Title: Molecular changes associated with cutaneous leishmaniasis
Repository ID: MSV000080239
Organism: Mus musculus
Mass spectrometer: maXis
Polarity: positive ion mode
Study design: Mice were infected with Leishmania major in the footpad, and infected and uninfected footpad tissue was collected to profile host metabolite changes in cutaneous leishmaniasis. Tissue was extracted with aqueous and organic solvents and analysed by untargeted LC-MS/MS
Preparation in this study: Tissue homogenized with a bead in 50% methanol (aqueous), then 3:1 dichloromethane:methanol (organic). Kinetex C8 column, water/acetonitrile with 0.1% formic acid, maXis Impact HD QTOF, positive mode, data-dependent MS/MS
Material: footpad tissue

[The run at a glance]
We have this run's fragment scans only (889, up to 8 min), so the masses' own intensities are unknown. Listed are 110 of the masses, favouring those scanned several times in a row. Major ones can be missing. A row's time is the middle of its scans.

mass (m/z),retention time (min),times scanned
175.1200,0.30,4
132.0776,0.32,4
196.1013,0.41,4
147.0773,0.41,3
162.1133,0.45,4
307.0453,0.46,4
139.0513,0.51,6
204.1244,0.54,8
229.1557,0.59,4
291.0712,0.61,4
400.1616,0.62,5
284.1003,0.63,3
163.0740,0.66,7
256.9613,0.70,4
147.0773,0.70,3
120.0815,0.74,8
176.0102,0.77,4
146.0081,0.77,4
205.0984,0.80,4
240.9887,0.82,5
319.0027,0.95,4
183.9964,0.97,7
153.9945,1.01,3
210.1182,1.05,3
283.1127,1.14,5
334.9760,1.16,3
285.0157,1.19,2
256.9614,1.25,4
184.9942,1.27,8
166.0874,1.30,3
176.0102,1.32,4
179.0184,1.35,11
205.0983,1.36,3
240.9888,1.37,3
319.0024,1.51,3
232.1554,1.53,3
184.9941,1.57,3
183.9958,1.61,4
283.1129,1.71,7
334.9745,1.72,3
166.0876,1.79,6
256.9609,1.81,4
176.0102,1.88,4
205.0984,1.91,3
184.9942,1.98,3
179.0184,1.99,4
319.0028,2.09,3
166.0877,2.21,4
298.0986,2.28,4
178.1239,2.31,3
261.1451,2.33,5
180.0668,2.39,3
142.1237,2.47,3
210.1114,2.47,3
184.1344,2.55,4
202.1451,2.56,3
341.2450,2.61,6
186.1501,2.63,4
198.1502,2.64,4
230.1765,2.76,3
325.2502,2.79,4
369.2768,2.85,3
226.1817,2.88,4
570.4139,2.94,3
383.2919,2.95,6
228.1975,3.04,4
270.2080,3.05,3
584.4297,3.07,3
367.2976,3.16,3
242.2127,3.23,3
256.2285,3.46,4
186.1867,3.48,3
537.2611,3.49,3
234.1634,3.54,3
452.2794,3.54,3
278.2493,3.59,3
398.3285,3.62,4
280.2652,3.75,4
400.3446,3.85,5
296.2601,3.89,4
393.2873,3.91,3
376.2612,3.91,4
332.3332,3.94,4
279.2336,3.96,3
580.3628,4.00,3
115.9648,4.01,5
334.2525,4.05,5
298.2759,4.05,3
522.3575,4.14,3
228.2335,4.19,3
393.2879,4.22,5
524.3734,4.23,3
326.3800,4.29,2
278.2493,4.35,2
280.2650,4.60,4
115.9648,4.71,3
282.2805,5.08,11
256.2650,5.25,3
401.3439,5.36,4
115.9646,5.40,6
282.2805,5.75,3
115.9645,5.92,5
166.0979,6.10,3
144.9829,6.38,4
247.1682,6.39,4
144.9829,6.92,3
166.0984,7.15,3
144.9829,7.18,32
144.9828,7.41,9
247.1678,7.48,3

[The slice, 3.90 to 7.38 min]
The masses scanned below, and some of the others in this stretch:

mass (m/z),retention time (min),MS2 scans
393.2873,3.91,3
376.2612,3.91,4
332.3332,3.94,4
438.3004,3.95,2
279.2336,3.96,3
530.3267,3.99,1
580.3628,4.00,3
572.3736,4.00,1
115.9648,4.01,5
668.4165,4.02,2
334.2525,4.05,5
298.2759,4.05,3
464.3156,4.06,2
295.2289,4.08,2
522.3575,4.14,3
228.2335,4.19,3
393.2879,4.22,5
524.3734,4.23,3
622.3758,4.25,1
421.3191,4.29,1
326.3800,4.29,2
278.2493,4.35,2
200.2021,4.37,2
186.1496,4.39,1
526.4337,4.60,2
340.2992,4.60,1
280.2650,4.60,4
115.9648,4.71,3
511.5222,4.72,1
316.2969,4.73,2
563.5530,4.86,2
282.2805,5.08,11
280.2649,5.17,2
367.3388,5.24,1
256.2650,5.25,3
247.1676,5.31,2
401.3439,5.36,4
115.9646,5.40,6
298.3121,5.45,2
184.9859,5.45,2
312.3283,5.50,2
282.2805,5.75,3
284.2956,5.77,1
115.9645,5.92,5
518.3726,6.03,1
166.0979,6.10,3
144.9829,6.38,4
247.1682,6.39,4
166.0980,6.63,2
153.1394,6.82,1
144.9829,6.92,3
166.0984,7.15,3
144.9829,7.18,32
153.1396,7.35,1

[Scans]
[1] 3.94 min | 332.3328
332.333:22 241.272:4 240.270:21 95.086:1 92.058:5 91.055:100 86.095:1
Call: [M]+ of C23H42N: Benzyl-dimethyl-tetradecylammonium, CCCCCCCCCCCCCC[N+](C)(C)Cc1ccccc1, or an isomer much like it. Class: Benzene and substituted derivatives.
Peak assignments: 332.333 C23H42N+ (precursor); 240.270 C16H34N+ (loss of C7H8); 91.055 C7H7+

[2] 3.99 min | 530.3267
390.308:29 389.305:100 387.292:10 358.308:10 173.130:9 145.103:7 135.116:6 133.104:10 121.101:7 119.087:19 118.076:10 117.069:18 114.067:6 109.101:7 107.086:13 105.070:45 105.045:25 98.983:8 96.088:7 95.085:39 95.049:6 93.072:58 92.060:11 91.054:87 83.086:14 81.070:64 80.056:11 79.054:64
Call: Level 3: LPE 22:4 | C27H48NO7P | [M+H]+.
Peak assignments: 389.305 C25H41O3+; 387.292 C25H39O3+; 145.103 C11H13+; 135.116 C10H15+; 121.101 C9H13+; 119.087 C9H11+; 117.069 C9H9+; 109.101 C8H13+; 107.086 C8H11+; 105.070 C8H9+; 95.085 C7H11+; 95.049 C6H7O+; 93.072 C7H9+; 91.054 C7H7+; 83.086 C6H11+; 81.070 C6H9+; 79.054 C6H7+

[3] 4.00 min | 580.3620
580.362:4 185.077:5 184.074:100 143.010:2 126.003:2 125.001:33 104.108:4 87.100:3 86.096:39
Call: C28H55NO9P+; most likely C28H54NO9P as [M+H]+. No structure assigned. Class: Glycerophospholipids.
Peak assignments: 580.362 C28H55NO9P+ (precursor); 184.074 C5H15NO4P+; 125.001 C2H6O4P+; 86.096 C5H12N+

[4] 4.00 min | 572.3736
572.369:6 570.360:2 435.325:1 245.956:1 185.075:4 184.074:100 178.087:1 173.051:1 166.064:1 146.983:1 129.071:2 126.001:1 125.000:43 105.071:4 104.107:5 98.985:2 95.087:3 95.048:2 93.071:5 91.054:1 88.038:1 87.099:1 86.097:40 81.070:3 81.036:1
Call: LPC 22:4, C30H54NO7P, [M+H]+; lysophosphatidylcholine by its class-specific fragments.
Peak assignments: 572.369 C30H55NO7P+ (precursor); 184.074 C5H15NO4P+; 125.000 C2H6O4P+; 104.107 C5H14NO+; 93.071 C7H9+; 86.097 C5H12N+

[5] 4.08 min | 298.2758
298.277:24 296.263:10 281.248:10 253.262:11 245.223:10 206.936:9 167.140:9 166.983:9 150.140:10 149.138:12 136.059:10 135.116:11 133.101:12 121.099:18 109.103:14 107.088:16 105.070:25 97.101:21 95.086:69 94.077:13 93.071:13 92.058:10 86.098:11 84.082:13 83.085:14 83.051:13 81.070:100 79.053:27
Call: Composition C18H36NO2+; not identified further.
Peak assignments: 298.277 C18H36NO2+ (precursor); 281.248 C18H33O2+ (loss of NH3); 135.116 C10H15+; 133.101 C10H13+; 109.103 C8H13+; 107.088 C8H11+; 105.070 C8H9+; 97.101 C7H13+; 95.086 C7H11+; 93.071 C7H9+; 86.098 C5H12N+; 84.082 C5H10N+; 83.085 C6H11+; 83.051 C5H7O+; 81.070 C6H9+; 79.053 C6H7+

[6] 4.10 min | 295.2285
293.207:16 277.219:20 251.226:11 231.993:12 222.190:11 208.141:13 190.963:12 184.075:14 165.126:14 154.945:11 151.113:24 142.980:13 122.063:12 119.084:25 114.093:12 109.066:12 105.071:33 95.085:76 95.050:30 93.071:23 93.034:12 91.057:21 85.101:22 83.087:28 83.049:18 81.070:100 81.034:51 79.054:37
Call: Composition C18H31O3+; not identified further. Class: Fatty Acyls.
Peak assignments: 277.219 C18H29O2+ (loss of H2O); 151.113 C10H15O+; 109.066 C7H9O+; 105.071 C8H9+; 95.085 C7H11+; 95.050 C6H7O+; 93.071 C7H9+; 93.034 C6H5O+; 85.101 C6H13+; 83.087 C6H11+; 83.049 C5H7O+; 81.070 C6H9+; 81.034 C5H5O+; 79.054 C6H7+

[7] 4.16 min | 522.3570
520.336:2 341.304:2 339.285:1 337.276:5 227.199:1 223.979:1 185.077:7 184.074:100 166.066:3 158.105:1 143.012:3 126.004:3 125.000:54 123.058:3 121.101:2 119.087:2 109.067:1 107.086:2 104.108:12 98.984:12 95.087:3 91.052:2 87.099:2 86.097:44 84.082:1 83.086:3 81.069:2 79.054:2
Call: [M+H]+ of LPC 18:1, C26H52NO7P (rule-based lipid annotation).
Peak assignments: 337.276 C21H37O3+; 184.074 C5H15NO4P+; 125.000 C2H6O4P+; 104.108 C5H14NO+; 98.984 H4O4P+; 86.097 C5H12N+

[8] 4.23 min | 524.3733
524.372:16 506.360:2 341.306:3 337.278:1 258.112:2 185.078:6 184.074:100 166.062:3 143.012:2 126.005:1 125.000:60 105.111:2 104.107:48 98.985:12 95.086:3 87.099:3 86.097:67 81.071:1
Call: Fragments are those of a lysophosphatidylcholine. Mass fits LPC 18:0, C26H54NO7P, as [M+H]+.
Peak assignments: 524.372 C26H55NO7P+ (precursor); 184.074 C5H15NO4P+; 125.000 C2H6O4P+; 104.107 C5H14NO+; 98.985 H4O4P+; 86.097 C5H12N+

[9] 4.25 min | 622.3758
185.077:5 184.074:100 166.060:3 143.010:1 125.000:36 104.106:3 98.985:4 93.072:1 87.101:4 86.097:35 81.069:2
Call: Composition C30H57NO10P+; not identified further. Class: Glycerophospholipids.
Peak assignments: 184.074 C5H15NO4P+; 125.000 C2H6O4P+; 98.985 H4O4P+; 86.097 C5H12N+

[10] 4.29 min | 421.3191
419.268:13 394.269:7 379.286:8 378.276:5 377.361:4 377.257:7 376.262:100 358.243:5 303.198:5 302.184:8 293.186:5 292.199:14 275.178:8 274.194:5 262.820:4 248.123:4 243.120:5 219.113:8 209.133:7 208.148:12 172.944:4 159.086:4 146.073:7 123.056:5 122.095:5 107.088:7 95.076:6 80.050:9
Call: Losses from the precursor: C2H7N to 376.262. Low-mass fragments fit 107.088 C8H11+.

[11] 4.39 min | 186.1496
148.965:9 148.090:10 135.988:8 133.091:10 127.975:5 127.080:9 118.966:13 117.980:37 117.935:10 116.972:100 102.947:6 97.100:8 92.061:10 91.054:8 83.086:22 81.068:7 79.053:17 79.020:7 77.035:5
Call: Ion formula probably C10H20NO2+. Some main peaks are unassigned, so the spectrum may be mixed.

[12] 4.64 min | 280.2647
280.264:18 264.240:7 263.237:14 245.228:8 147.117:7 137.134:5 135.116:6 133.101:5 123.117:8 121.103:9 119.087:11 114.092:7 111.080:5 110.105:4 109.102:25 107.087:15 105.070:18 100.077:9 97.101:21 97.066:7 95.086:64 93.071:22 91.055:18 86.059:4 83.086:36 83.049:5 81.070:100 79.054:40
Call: Composition C18H34NO+; not identified further. Class: Fatty Acyls.
Peak assignments: 280.264 C18H34NO+ (precursor); 263.237 C18H31O+ (loss of NH3); 245.228 C18H29+ (loss of H2O + NH3); 147.117 C11H15+; 137.134 C10H17+; 135.116 C10H15+; 133.101 C10H13+; 123.117 C9H15+; 121.103 C9H13+; 119.087 C9H11+; 114.092 C6H12NO+; 111.080 C7H11O+; 109.102 C8H13+; 107.087 C8H11+; 105.070 C8H9+; 100.077 C5H10NO+; 97.101 C7H13+; 97.066 C6H9O+; 95.086 C7H11+; 93.071 C7H9+; 91.055 C7H7+; 86.059 C4H8NO+; 83.086 C6H11+; 83.049 C5H7O+; 81.070 C6H9+; 79.054 C6H7+

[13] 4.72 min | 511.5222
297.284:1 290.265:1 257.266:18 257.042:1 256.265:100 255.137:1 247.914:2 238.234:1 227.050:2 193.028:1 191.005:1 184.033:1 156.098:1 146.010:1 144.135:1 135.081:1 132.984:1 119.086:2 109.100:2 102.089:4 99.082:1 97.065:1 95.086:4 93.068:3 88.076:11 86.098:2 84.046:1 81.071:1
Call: Composition C32H67N2O2+; not identified further. Class: Fatty Acyls.
Peak assignments: 256.265 C16H34NO+; 95.086 C7H11+; 88.076 C4H10NO+

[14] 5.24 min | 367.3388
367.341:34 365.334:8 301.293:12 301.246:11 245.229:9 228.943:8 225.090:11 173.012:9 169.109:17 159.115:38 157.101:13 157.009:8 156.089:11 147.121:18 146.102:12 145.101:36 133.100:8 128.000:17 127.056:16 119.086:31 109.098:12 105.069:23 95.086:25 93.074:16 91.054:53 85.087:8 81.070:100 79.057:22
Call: Ion formula probably C27H43+. Class: Steroids and steroid derivatives.
Chance of each structure for C27H46O2 [M+H-2H2O]+: cholest-5-ene-3beta,24-diol, CC(C)C(O)CCC(C)C1CCC2C3CC=C4CC(O)CCC4(C)C3CCC12C (0.24); 4beta-hydroxy-cholesterol (LMST01010014), CC(C)CCCC(C)C1CCC2C3CC=C4C(O)C(O)CCC4(C)C3CCC12C (0.05); other (0.71)
Peak assignments: 367.341 C27H43+ (precursor); 301.293 C22H37+ (loss of C5H6); 245.229 C18H29+; 157.101 C12H13+; 145.101 C11H13+; 127.056 C10H7+; 119.086 C9H11+; 105.069 C8H9+; 95.086 C7H11+; 91.054 C7H7+; 81.070 C6H9+

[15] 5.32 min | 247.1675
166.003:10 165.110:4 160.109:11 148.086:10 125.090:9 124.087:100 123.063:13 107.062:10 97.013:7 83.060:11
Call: Composition C12H19N6+; not identified further.
Peak assignments: 148.086 C8H10N3+ (loss of C4H9N3); 124.087 C6H10N3+; 107.062 C6H7N2+; 83.060 C4H7N2+

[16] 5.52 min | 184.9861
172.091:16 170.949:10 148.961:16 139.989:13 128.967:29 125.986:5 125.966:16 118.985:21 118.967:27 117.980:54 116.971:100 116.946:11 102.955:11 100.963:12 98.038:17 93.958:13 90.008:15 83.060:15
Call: Likely inorganic or metal-containing ion. A better scan would help confirm this.

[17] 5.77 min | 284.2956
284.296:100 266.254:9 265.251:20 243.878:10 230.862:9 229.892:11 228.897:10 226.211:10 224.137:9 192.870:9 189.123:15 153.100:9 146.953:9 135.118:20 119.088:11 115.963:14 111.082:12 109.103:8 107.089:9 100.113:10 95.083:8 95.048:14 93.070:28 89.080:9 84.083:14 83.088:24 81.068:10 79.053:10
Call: Ion formula probably C18H38NO+.

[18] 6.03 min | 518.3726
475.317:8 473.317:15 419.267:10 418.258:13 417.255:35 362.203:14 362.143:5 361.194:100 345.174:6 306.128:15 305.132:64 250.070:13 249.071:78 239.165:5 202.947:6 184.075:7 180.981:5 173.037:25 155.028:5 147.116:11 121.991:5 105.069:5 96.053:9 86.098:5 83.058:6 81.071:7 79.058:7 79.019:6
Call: Losses from the precursor: C2H7N to 473.317. Low-mass fragments fit 81.071 C6H9+.

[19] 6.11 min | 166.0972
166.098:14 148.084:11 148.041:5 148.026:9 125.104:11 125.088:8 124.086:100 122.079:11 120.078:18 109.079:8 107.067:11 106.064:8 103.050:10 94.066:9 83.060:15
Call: C8H12N3O+; most likely C8H11N3O as [M+H]+. No structure assigned. A better scan would help confirm this.
Peak assignments: 166.098 C8H12N3O+ (precursor); 124.086 C6H10N3+ (loss of C2H2O); 94.066 C6H8N+ (loss of C2H4N2O); 83.060 C4H7N2+ (loss of C4H5NO)

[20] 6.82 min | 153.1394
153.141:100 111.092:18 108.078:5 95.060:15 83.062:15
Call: Composition C9H17N2+; not identified further. Class: Azoles.
Peak assignments: 153.141 C9H17N2+ (precursor); 111.092 C6H11N2+ (loss of C3H6); 95.060 C5H7N2+ (loss of C4H10); 83.062 C4H7N2+ (loss of C5H10)

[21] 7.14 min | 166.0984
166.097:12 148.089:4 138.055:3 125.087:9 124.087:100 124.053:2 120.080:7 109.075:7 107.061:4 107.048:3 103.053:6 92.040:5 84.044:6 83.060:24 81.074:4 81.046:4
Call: C8H12N3O+; most likely C8H11N3O as [M+H]+. No structure assigned. Class: Organonitrogen compounds.
Chance of each structure for C8H11N3O [M+H]+: N-(4,6-dimethylpyrimidin-2-yl)acetamide, CC(=O)Nc1nc(C)cc(C)n1 (0.05); N-(2,5-dimethylpyrimidin-4-yl)acetamide, CC(=O)Nc1nc(C)ncc1C (in silico) (0.05); other (0.90)
Peak assignments: 166.097 C8H12N3O+ (precursor); 124.087 C6H10N3+ (loss of C2H2O); 109.075 C6H9N2+ (loss of C2H3NO); 84.044 C4H6NO+ (loss of C4H6N2); 83.060 C4H7N2+ (loss of C4H5NO); 81.046 C4H5N2+ (loss of C4H7NO)

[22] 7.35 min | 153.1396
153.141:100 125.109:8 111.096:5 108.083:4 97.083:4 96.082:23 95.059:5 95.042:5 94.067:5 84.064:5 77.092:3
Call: Composition C9H17N2+; not identified further. Class: Azepanes.
Peak assignments: 153.141 C9H17N2+ (precursor); 125.109 C7H13N2+ (loss of C2H4); 108.083 C7H10N+ (loss of C2H7N); 96.082 C6H10N+ (loss of C3H7N); 94.067 C6H8N+ (loss of C3H9N)

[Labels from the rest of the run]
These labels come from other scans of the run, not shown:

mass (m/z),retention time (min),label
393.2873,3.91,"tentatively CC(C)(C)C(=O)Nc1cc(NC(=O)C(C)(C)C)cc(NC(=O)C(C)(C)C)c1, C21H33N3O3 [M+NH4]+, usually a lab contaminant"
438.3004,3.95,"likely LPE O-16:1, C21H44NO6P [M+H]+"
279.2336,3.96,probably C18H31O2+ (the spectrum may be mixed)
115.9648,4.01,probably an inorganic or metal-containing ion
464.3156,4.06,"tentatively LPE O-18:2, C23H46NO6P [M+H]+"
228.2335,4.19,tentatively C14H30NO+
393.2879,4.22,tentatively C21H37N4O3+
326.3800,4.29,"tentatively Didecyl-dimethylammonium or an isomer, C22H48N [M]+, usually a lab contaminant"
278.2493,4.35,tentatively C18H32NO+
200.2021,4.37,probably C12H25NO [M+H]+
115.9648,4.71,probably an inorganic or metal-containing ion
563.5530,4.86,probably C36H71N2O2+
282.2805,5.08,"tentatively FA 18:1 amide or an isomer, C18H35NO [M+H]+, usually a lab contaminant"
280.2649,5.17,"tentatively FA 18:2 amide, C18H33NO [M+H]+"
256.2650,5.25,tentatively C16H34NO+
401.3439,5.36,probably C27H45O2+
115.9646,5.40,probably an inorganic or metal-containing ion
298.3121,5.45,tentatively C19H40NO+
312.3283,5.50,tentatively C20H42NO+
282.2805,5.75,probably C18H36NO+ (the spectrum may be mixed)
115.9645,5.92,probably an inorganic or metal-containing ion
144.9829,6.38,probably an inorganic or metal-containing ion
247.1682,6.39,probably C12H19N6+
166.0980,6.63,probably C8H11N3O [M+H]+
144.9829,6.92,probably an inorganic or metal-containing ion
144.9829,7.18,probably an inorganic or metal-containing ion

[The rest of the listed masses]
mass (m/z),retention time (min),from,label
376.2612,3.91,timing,"probably [M+H]+ of the molecule that gives 393.2873 (C21H33N3O3), usually a lab contaminant"
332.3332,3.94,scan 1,"Benzyl-dimethyl-tetradecylammonium or an isomer, C23H42N [M]+, usually a lab contaminant"
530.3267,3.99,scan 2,"LPE 22:4, C27H48NO7P [M+H]+"
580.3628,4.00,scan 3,probably C28H54NO9P [M+H]+
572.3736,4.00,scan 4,"LPC 22:4, C30H54NO7P [M+H]+"
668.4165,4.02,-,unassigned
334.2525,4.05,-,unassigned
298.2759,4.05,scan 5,C18H36NO2+
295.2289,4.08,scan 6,C18H31O3+
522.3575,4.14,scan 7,"LPC 18:1, C26H52NO7P [M+H]+"
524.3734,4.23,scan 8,"LPC 18:0, C26H54NO7P [M+H]+"
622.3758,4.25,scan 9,C30H57NO10P+
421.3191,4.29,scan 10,unassigned
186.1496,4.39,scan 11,tentatively C10H20NO2+ (the spectrum may be mixed)
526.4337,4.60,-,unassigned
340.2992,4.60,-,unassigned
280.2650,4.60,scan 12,C18H34NO+
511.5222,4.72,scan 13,C32H67N2O2+
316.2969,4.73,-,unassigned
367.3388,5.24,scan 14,tentatively C27H43+
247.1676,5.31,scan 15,C12H19N6+
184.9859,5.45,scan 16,probably an inorganic or metal-containing ion
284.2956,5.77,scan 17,tentatively C18H38NO+
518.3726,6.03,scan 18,unassigned
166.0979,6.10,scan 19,probably C8H11N3O [M+H]+
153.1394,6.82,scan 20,C9H17N2+
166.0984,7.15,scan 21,probably C8H11N3O [M+H]+
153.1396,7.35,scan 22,C9H17N2+

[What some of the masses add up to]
- At 3.91 min, 2 masses probably come from one molecule, tentatively CC(C)(C)C(=O)Nc1cc(NC(=O)C(C)(C)C)cc(NC(=O)C(C)(C)C)c1 (C21H33N3O3), usually a lab contaminant: 393.2873 [M+NH4]+ and 376.2612 [M+H]+.